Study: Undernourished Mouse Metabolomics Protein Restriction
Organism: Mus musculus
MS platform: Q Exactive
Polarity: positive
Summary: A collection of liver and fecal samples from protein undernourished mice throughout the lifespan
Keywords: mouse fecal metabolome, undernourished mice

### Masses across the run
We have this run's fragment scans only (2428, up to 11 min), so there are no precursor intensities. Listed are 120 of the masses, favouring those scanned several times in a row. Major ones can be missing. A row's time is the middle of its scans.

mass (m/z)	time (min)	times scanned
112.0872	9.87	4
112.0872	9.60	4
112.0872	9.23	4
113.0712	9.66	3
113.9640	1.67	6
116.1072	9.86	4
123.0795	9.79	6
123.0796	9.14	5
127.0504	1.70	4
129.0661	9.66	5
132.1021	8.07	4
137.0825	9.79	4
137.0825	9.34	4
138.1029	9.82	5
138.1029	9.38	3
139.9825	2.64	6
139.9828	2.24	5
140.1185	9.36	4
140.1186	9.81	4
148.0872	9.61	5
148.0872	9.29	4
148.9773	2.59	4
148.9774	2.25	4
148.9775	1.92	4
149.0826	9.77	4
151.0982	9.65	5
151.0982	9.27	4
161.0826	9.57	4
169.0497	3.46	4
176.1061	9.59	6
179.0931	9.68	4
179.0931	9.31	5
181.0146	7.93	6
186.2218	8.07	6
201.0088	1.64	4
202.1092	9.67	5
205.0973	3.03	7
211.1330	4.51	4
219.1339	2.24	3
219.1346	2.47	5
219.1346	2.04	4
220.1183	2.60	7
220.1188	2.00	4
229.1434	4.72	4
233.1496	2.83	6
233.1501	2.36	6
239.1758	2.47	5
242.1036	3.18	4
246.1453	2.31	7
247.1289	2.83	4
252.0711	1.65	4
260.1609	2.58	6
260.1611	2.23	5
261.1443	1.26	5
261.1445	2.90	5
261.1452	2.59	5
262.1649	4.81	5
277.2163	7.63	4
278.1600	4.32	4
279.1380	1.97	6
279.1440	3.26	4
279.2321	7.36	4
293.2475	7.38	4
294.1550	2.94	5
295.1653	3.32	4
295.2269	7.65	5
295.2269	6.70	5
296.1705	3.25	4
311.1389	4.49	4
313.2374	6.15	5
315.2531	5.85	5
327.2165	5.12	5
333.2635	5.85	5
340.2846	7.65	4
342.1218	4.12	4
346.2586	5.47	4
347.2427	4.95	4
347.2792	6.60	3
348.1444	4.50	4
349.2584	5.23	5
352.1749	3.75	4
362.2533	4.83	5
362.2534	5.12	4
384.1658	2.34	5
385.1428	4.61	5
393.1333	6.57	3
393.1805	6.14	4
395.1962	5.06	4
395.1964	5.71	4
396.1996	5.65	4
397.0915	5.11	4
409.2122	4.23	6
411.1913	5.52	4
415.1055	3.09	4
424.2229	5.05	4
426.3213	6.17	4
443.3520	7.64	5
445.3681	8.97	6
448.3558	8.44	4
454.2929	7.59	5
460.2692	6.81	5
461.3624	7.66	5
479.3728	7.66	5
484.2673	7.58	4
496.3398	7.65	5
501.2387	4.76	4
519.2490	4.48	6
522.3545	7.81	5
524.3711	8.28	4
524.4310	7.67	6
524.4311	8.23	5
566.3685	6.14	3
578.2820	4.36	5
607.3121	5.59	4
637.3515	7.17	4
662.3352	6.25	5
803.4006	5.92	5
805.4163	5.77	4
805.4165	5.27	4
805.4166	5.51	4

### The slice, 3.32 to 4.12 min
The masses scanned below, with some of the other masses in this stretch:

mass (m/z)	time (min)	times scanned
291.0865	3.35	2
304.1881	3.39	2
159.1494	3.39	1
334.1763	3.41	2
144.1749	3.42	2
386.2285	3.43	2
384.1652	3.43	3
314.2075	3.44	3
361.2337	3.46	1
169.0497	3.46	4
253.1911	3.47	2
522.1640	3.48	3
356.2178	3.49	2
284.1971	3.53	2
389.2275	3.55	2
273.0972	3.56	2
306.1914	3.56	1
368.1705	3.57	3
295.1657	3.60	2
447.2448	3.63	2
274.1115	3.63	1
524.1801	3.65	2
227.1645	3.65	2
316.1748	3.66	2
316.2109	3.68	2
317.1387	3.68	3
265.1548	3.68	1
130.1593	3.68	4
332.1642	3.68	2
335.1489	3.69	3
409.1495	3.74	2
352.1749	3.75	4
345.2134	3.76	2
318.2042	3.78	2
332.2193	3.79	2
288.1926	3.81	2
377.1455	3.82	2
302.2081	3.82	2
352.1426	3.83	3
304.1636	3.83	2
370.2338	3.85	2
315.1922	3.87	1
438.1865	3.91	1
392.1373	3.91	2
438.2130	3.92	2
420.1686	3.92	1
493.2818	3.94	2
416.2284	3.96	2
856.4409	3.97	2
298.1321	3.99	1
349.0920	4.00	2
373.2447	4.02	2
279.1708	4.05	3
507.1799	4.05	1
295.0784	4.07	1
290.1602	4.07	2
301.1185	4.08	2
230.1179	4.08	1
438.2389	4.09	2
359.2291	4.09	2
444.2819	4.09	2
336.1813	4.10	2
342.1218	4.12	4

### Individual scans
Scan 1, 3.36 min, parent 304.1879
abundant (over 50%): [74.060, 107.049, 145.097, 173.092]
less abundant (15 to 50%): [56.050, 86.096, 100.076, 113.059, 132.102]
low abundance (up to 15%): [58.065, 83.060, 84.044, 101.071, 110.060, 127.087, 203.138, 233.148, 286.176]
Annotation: Likely formula C13H25N3O5 ([M+H]+, ion C13H26N3O5+).
Peaks:
56.050 C3H6N+
58.065 C3H8N+
74.060 C3H8NO+
83.060 C4H7N2+
84.044 C4H6NO+
86.096 C5H12N+
100.076 C5H10NO+
101.071 C4H9N2O+
107.049 C7H7O+
110.060 C6H8NO+
113.059 C6H9O2+
127.087 C6H11N2O+
132.102 C6H14NO2+
145.097 C6H13N2O2+
173.092 C7H13N2O3+
286.176 C13H24N3O4+ (loss of H2O)

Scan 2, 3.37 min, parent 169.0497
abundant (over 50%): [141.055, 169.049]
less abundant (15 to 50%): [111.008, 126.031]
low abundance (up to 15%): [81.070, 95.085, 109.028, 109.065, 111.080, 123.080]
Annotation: Ion formula C8H9O4+; adduct and structure open. Class: Organooxygen compounds.
Peaks:
81.070 C6H9+ (loss of C2O4)
111.008 C5H3O3+ (loss of C3H6O)
126.031 C6H6O3+•
141.055 C7H9O3+ (loss of CO)
169.049 C8H9O4+ (precursor)

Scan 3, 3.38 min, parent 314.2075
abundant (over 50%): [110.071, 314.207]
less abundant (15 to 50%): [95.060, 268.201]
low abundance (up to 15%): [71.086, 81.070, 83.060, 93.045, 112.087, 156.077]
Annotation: Level 3: related to the [M+H]+ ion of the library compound, CCCCCC(CC)NC(Cc1cnc[nH]1)C(=O)O, with +CH2O2 (+46.0055 Da). 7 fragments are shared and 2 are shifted. So [M+H]+ of C15H27N3O4. The formula is firmer than the structure.
Peaks:
71.086 C5H11+
83.060 C4H7N2+
93.045 C5H5N2+
95.060 C5H7N2+
110.071 C5H8N3+
112.087 C5H10N3+
156.077 C6H10N3O2+
268.201 C14H26N3O2+ (loss of CH2O2)
314.207 C15H28N3O4+ (precursor)

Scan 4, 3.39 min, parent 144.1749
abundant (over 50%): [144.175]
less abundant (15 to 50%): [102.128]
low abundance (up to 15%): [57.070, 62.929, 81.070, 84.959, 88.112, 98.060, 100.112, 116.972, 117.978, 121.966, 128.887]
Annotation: Likely formula C9H21N ([M+H]+, ion C9H22N+). Class: Organonitrogen compounds.
Chance of each structure for C9H21N [M+H]+:
Tripropylamine, CCCN(CCC)CCC (0.47)
N-butyl-N-methylbutan-1-amine, CCCCN(C)CCCC (0.05)
something else (0.48)
Peaks:
57.070 C4H9+ (loss of C5H13N)
88.112 C5H14N+ (loss of C4H8)
100.112 C6H14N+ (loss of C3H8)
102.128 C6H16N+ (loss of C3H6)
144.175 C9H22N+ (precursor)

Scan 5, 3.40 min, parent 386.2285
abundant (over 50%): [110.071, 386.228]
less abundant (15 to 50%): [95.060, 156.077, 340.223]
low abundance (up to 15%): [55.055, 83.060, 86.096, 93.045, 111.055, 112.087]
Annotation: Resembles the [M+H]+ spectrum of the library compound (CCCCCC(C)NC(Cc1cnc[nH]1)C(=O)O, m/z 254.1863); the precursor differs by +C5H8O4. 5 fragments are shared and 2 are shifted. Formula C18H31N3O6, [M+H]+. The scaffold is a hypothesis.
Peaks:
83.060 C4H7N2+
93.045 C5H5N2+
95.060 C5H7N2+
110.071 C5H8N3+
112.087 C5H10N3+
156.077 C6H10N3O2+
340.223 C17H30N3O4+ (loss of CH2O2)
386.228 C18H32N3O6+ (precursor)

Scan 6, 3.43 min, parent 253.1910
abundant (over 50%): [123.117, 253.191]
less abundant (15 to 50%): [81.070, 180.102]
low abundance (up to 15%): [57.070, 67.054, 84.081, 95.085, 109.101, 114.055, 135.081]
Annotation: Ion formula C14H25N2O2+; adduct and structure open.
Peaks:
57.070 C4H9+
67.054 C5H7+
81.070 C6H9+
84.081 C5H10N+
95.085 C7H11+
109.101 C8H13+
114.055 C5H8NO2+
123.117 C9H15+
135.081 C9H11O+
180.102 C10H14NO2+ (loss of C4H11N)
253.191 C14H25N2O2+ (precursor)

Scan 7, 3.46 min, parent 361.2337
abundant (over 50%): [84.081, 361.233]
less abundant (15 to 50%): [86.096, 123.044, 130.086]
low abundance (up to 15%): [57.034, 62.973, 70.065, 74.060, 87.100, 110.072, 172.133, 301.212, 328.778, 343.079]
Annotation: Likely formula C17H32N2O6 ([M+H]+, ion C17H33N2O6+). Class: Carboxylic acids and derivatives.
Peaks:
57.034 C3H5O+
70.065 C4H8N+
74.060 C3H8NO+
84.081 C5H10N+
86.096 C5H12N+
123.044 C7H7O2+
130.086 C6H12NO2+
172.133 C9H18NO2+
301.212 C15H29N2O4+ (loss of C2H4O2)
361.233 C17H33N2O6+ (precursor)

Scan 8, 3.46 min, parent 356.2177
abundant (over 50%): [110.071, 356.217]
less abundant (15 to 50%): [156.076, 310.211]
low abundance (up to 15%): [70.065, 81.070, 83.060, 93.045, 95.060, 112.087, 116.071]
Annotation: Likely formula C17H29N3O5 ([M+H]+, ion C17H30N3O5+).
Peaks:
81.070 C6H9+
83.060 C4H7N2+
93.045 C5H5N2+
95.060 C5H7N2+
110.071 C5H8N3+
112.087 C5H10N3+
116.071 C5H10NO2+
156.076 C6H10N3O2+
310.211 C16H28N3O3+ (loss of CH2O2)
356.217 C17H30N3O5+ (precursor)

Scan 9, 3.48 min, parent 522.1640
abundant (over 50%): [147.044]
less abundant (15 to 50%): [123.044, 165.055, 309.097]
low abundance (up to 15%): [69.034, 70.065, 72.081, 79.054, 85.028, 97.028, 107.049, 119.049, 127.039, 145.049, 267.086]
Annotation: Best ion formula, uncertain: C21H32NO12S+. Class: Cinnamic acids and derivatives.
Peaks:
69.034 C4H5O+
85.028 C4H5O2+
97.028 C5H5O2+
107.049 C7H7O+
119.049 C8H7O+
123.044 C7H7O2+
145.049 C6H9O4+
147.044 C9H7O2+
165.055 C9H9O3+
267.086 C13H15O6+
309.097 C15H17O7+

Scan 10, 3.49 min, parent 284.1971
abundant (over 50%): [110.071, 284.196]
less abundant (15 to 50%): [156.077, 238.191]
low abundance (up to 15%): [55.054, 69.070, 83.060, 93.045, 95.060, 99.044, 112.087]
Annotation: Likely formula C14H25N3O3 ([M+H]+, ion C14H26N3O3+). Class: Carboxylic acids and derivatives.
Peaks:
69.070 C5H9+
83.060 C4H7N2+
95.060 C5H7N2+
99.044 C5H7O2+
110.071 C5H8N3+
112.087 C5H10N3+
156.077 C6H10N3O2+
238.191 C13H24N3O+ (loss of CH2O2)
284.196 C14H26N3O3+ (precursor)

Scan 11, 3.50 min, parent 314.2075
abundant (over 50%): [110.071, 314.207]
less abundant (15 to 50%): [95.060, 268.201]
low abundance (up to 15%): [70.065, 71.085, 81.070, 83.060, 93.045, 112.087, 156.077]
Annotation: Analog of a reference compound (CCCCCC(CC)NC(Cc1cnc[nH]1)C(=O)O); mass difference +46.0055, +CH2O2. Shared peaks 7, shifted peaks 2. So [M+H]+ of C15H27N3O4. The link is tentative.
Peaks:
71.085 C5H11+
83.060 C4H7N2+
93.045 C5H5N2+
95.060 C5H7N2+
110.071 C5H8N3+
112.087 C5H10N3+
156.077 C6H10N3O2+
268.201 C14H26N3O2+ (loss of CH2O2)
314.207 C15H28N3O4+ (precursor)

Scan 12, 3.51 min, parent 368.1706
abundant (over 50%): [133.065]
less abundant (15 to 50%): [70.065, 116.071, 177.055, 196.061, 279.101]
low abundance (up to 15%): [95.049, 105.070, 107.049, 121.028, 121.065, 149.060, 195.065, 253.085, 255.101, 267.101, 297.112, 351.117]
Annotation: Ion formula C18H26NO7+; adduct and structure open.
Peaks:
95.049 C6H7O+
105.070 C8H9+
107.049 C7H7O+
121.028 C7H5O2+
121.065 C8H9O+
133.065 C9H9O+
149.060 C9H9O2+
177.055 C10H9O3+
195.065 C10H11O4+
196.061 C9H10NO4+
253.085 C16H13O3+
255.101 C16H15O3+
267.101 C17H15O3+
279.101 C18H15O3+
297.112 C18H17O4+

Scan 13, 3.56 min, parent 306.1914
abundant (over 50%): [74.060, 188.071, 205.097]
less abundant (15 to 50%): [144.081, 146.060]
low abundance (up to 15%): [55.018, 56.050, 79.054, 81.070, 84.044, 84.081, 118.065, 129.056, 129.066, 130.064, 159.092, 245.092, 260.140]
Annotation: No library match. Formula: undetermined. By mass alone: 159.092 C10H11N2+, 129.066 C5H9N2O2+, 84.081 C5H10N+, 84.044 C4H6NO+, 81.070 C6H9+, 79.054 C6H7+, 74.060 C3H8NO+, 56.050 C3H6N+, 55.018 C3H3O+.

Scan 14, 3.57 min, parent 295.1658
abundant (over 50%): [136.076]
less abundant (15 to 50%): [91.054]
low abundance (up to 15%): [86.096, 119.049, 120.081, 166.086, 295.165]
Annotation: [M+H]+ of H-Tyr-Leu-OH (C15H22N2O4); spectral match. CC(C)CC(NC(=O)C(N)Cc1ccc(O)cc1)C(=O)O The isomer H-Tyr-Ile-OH (CCC(C)C(NC(=O)C(N)Cc1ccc(O)cc1)C(=O)O) fits about as well. Belongs to Carboxylic acids and derivatives.
Peaks:
86.096 C5H12N+
91.054 C7H7+
119.049 C8H7O+
120.081 C8H10N+
136.076 C8H10NO+
166.086 C9H12NO2+
295.165 C15H23N2O4+ (precursor)

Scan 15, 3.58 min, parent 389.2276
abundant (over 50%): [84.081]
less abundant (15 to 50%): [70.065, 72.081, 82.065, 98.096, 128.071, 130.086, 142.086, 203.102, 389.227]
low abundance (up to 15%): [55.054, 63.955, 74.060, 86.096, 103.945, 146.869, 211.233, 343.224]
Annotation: Likely formula C18H32N2O7 ([M+H]+, ion C18H33N2O7+).
Peaks:
55.054 C4H7+
70.065 C4H8N+
72.081 C4H10N+
74.060 C3H8NO+
82.065 C5H8N+
84.081 C5H10N+
86.096 C5H12N+
98.096 C6H12N+
128.071 C6H10NO2+
130.086 C6H12NO2+
142.086 C7H12NO2+
203.102 C8H15N2O4+
389.227 C18H33N2O7+ (precursor)

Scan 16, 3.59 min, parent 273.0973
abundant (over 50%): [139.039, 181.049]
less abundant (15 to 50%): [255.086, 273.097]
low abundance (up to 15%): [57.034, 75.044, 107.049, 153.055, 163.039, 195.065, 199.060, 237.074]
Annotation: Likely formula C12H16O7 ([M+H]+, ion C12H17O7+).
Peaks:
57.034 C3H5O+
107.049 C7H7O+
139.039 C7H7O3+
153.055 C8H9O3+
181.049 C9H9O4+ (loss of C3H8O3)
195.065 C10H11O4+ (loss of C2H6O3)
255.086 C12H15O6+ (loss of H2O)
273.097 C12H17O7+ (precursor)

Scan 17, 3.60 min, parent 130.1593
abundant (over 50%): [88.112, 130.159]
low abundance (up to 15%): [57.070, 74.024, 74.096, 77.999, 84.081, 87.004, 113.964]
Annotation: Ion formula C8H20N+; adduct and structure open. Class: Organonitrogen compounds.
Peaks:
57.070 C4H9+ (loss of C4H11N)
74.096 C4H12N+ (loss of C4H8)
88.112 C5H14N+ (loss of C3H6)
130.159 C8H20N+ (precursor)

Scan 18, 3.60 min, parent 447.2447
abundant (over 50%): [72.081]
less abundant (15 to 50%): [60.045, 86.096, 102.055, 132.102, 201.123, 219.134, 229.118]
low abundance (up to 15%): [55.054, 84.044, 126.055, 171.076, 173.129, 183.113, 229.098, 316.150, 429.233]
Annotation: Likely formula C19H34N4O8 ([M+H]+, ion C19H35N4O8+).
Chance of each structure for C19H34N4O8 [M+H]+:
CC(C)CC(NC(=O)C(CO)NC(=O)C(CCC(=O)O)NC(=O)C(N)C(C)C)C(=O)O (in silico) (0.19)
something else (0.81)
Peaks:
55.054 C4H7+
60.045 C2H6NO+
72.081 C4H10N+
84.044 C4H6NO+
86.096 C5H12N+
102.055 C4H8NO2+
132.102 C6H14NO2+
173.129 C8H17N2O2+
201.123 C9H17N2O3+
219.134 C9H19N2O4+
229.118 C10H17N2O4+
316.150 C13H22N3O6+

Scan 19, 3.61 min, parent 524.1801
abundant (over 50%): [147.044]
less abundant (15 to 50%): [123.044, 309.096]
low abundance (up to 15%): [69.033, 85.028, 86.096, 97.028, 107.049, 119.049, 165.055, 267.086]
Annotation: The ion is best explained as C21H34NO12S+.
Peaks:
69.033 C4H5O+
85.028 C4H5O2+
97.028 C5H5O2+
107.049 C7H7O+
119.049 C8H7O+
123.044 C7H7O2+
147.044 C9H7O2+
165.055 C9H9O3+
267.086 C13H15O6+
309.096 C15H17O7+

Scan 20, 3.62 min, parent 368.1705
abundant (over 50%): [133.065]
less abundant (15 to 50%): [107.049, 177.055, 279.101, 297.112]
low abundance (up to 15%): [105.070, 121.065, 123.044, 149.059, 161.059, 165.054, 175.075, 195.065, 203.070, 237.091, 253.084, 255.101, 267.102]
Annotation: Likely formula C18H22O7 ([M+NH4]+, ion C18H26NO7+).
Chance of each structure for C18H22O7 [M+NH4]+:
Oc1ccc(C(O)C(O)COCC(O)C(O)c2ccc(O)cc2)cc1 (0.21)
OCC(O)C(O)c1ccc(OC(CO)C(O)c2ccccc2)c(O)c1 (in silico) (0.03)
something else (0.76)
Peaks:
105.070 C8H9+
107.049 C7H7O+
123.044 C7H7O2+
133.065 C9H9O+
149.059 C9H9O2+
161.059 C10H9O2+
177.055 C10H9O3+
195.065 C10H11O4+
203.070 C12H11O3+
255.101 C16H15O3+
267.102 C17H15O3+
279.101 C18H15O3+
297.112 C18H17O4+

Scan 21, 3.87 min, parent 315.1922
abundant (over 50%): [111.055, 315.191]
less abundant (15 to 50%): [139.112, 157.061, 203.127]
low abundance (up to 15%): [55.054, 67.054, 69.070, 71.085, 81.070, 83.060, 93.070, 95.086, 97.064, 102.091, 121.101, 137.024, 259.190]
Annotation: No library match. Formula: undetermined. By mass alone: 157.061 C6H9N2O3+, 139.112 C9H15O+, 121.101 C9H13+, 111.055 C5H7N2O+, 102.091 C5H12NO+, 95.086 C7H11+, 93.070 C7H9+, 83.060 C4H7N2+, 81.070 C6H9+, 69.070 C5H9+, 67.054 C5H7+, 55.054 C4H7+.

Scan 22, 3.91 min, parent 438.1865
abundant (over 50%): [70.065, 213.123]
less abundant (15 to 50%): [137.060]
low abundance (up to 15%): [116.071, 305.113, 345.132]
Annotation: Likely formula C20H27N3O8 ([M+H]+, ion C20H28N3O8+). This scan alone may not settle the call.
Chance of each structure for C20H27N3O8 [M+H]+:
CC(=O)NC(C(=O)NC(CC(=O)O)C(=O)NC(Cc1ccc(O)cc1)C(=O)O)C(C)C (in silico) (0.18)
something else (0.82)
Peaks:
70.065 C4H8N+
116.071 C5H10NO2+
137.060 C8H9O2+
213.123 C10H17N2O3+
305.113 C15H17N2O5+
345.132 C19H21O6+ (loss of CH7N3O2)

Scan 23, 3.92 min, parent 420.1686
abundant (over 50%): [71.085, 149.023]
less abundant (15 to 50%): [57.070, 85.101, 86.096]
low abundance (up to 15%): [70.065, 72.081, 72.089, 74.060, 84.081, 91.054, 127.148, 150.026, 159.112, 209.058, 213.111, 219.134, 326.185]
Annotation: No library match. Formula candidates: C21H27ClN3O4+, score 0.43. By mass alone: 159.112 C7H15N2O2+, 127.148 C9H19+, 91.054 C7H7+, 86.096 C5H12N+, 85.101 C6H13+, 84.081 C5H10N+, 74.060 C3H8NO+, 72.081 C4H10N+, 71.085 C5H11+, 70.065 C4H8N+, 57.070 C4H9+. Commonly read as 86.096 (leucine or isoleucine immonium), though other structures fit.

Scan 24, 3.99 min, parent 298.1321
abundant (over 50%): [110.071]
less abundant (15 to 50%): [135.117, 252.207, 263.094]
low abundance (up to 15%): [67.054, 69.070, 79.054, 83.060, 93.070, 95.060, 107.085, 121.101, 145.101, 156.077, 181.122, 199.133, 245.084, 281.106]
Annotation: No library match. Formula candidates: C14H21ClN3O2+, score 0.13. Losses from the precursor: NH3 to 281.106, H2O + NH3 to 263.094. By mass alone: 156.077 C6H10N3O2+, 145.101 C11H13+, 135.117 C10H15+, 121.101 C9H13+, 110.071 C5H8N3+, 107.085 C8H11+, 95.060 C5H7N2+, 93.070 C7H9+, 83.060 C4H7N2+, 79.054 C6H7+, 69.070 C5H9+, 67.054 C5H7+. Commonly read as 110.071 (histidine immonium), though other structures fit.

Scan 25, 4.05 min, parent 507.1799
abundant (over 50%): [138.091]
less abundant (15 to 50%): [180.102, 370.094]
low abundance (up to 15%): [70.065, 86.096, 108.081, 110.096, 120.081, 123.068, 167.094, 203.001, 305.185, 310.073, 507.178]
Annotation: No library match. Formula candidates: C24H31N2O8S+, score 0.55. Assuming C24H31N2O8S+: fragment formulas: 370.094 C16H20NO7S+, 310.073 C14H16NO5S+, 305.185 C17H25N2O3+, 180.102 C10H14NO2+, 138.091 C8H12NO+, 120.081 C8H10N+, 108.081 C7H10N+, 70.065 C4H8N+.

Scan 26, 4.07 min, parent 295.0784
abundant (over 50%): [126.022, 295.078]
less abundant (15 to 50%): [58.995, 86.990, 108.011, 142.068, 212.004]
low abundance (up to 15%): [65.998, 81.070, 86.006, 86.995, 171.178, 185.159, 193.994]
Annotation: Likely formula C10H18N2O4S2 ([M+H]+, ion C10H19N2O4S2+).
Chance of each structure for C10H18N2O4S2 [M+H]+:
CCC(C)C1=NC(C(=O)NCCS(=O)(=O)O)CS1 (0.49)
something else (0.51)
Peaks:
58.995 C2H3S+
81.070 C6H9+
86.006 C3H4NS+
86.990 C3H3OS+
108.011 C2H6NO2S+
126.022 C2H8NO3S+
142.068 C7H12NS+
193.994 C5H8NO3S2+
212.004 C5H10NO4S2+ (loss of C5H9N)
295.078 C10H19N2O4S2+ (precursor)

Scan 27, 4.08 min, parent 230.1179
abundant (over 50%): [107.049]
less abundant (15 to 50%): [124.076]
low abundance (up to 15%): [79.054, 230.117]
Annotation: Best ion formula, uncertain: C14H16NO2+.
Peaks:
107.049 C7H7O+
124.076 C7H10NO+
230.117 C14H16NO2+ (precursor)

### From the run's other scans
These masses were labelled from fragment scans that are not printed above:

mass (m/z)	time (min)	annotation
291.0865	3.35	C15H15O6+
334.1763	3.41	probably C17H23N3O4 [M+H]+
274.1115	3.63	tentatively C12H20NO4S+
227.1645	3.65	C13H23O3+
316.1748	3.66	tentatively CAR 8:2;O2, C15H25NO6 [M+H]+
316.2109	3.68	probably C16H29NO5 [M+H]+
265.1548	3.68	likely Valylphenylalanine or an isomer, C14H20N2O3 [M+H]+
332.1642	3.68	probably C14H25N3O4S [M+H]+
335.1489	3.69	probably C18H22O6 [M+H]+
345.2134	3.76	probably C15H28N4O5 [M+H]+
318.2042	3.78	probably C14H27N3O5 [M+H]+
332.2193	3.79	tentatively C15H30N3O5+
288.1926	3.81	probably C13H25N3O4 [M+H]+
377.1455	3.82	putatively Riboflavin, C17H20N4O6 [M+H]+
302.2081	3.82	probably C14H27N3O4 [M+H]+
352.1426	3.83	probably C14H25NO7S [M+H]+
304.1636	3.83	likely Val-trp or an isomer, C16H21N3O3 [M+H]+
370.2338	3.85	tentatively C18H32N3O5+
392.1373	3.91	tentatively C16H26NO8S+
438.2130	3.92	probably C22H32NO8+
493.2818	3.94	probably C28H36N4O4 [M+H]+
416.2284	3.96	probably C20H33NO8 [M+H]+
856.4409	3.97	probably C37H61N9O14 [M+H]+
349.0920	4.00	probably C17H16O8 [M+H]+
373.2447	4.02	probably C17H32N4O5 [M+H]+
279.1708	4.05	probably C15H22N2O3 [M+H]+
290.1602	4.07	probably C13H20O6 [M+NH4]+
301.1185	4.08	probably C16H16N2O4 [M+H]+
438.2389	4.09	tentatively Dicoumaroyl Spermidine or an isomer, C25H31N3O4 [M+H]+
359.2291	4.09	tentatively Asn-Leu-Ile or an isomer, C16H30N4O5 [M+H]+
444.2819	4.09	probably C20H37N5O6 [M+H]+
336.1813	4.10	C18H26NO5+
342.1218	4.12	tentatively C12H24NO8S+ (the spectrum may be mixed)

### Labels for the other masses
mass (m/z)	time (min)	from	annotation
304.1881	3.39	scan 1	probably C13H25N3O5 [M+H]+
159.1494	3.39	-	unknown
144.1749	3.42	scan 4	probably C9H21N [M+H]+
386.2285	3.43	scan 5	probably C18H31N3O6 [M+H]+
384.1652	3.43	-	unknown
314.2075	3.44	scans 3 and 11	probably C15H27N3O4 [M+H]+
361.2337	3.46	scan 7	probably C17H32N2O6 [M+H]+
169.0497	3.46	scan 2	C8H9O4+
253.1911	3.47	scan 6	C14H25N2O2+
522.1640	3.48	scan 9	tentatively C21H32NO12S+
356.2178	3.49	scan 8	probably C17H29N3O5 [M+H]+
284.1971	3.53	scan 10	probably C14H25N3O3 [M+H]+
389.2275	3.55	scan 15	probably C18H32N2O7 [M+H]+
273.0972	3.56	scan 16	probably C12H16O7 [M+H]+
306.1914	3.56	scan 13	unknown
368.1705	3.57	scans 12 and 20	probably C18H22O7 [M+NH4]+
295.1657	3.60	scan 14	putatively H-Tyr-Leu-OH or an isomer, C15H22N2O4 [M+H]+
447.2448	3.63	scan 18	probably C19H34N4O8 [M+H]+
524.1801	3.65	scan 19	C21H34NO12S+
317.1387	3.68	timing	probably [M+H-H2O]+ of the molecule that gives 335.1489 (C18H22O6)
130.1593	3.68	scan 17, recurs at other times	C8H20N+ (perhaps background, or a peak's tail)
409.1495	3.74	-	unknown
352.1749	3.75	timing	probably [M+NH4]+ of the molecule that gives 335.1489 (C18H22O6)
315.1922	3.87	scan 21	unknown
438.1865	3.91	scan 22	probably C20H27N3O8 [M+H]+
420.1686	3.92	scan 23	unknown
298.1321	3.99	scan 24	unknown
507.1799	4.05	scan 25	unknown
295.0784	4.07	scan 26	probably C10H18N2O4S2 [M+H]+
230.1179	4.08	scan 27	tentatively C14H16NO2+

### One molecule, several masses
- At 3.69 min, 3 masses probably come from one molecule, C18H22O6: 335.1489 [M+H]+, 352.1749 [M+NH4]+ and 317.1387 [M+H-H2O]+.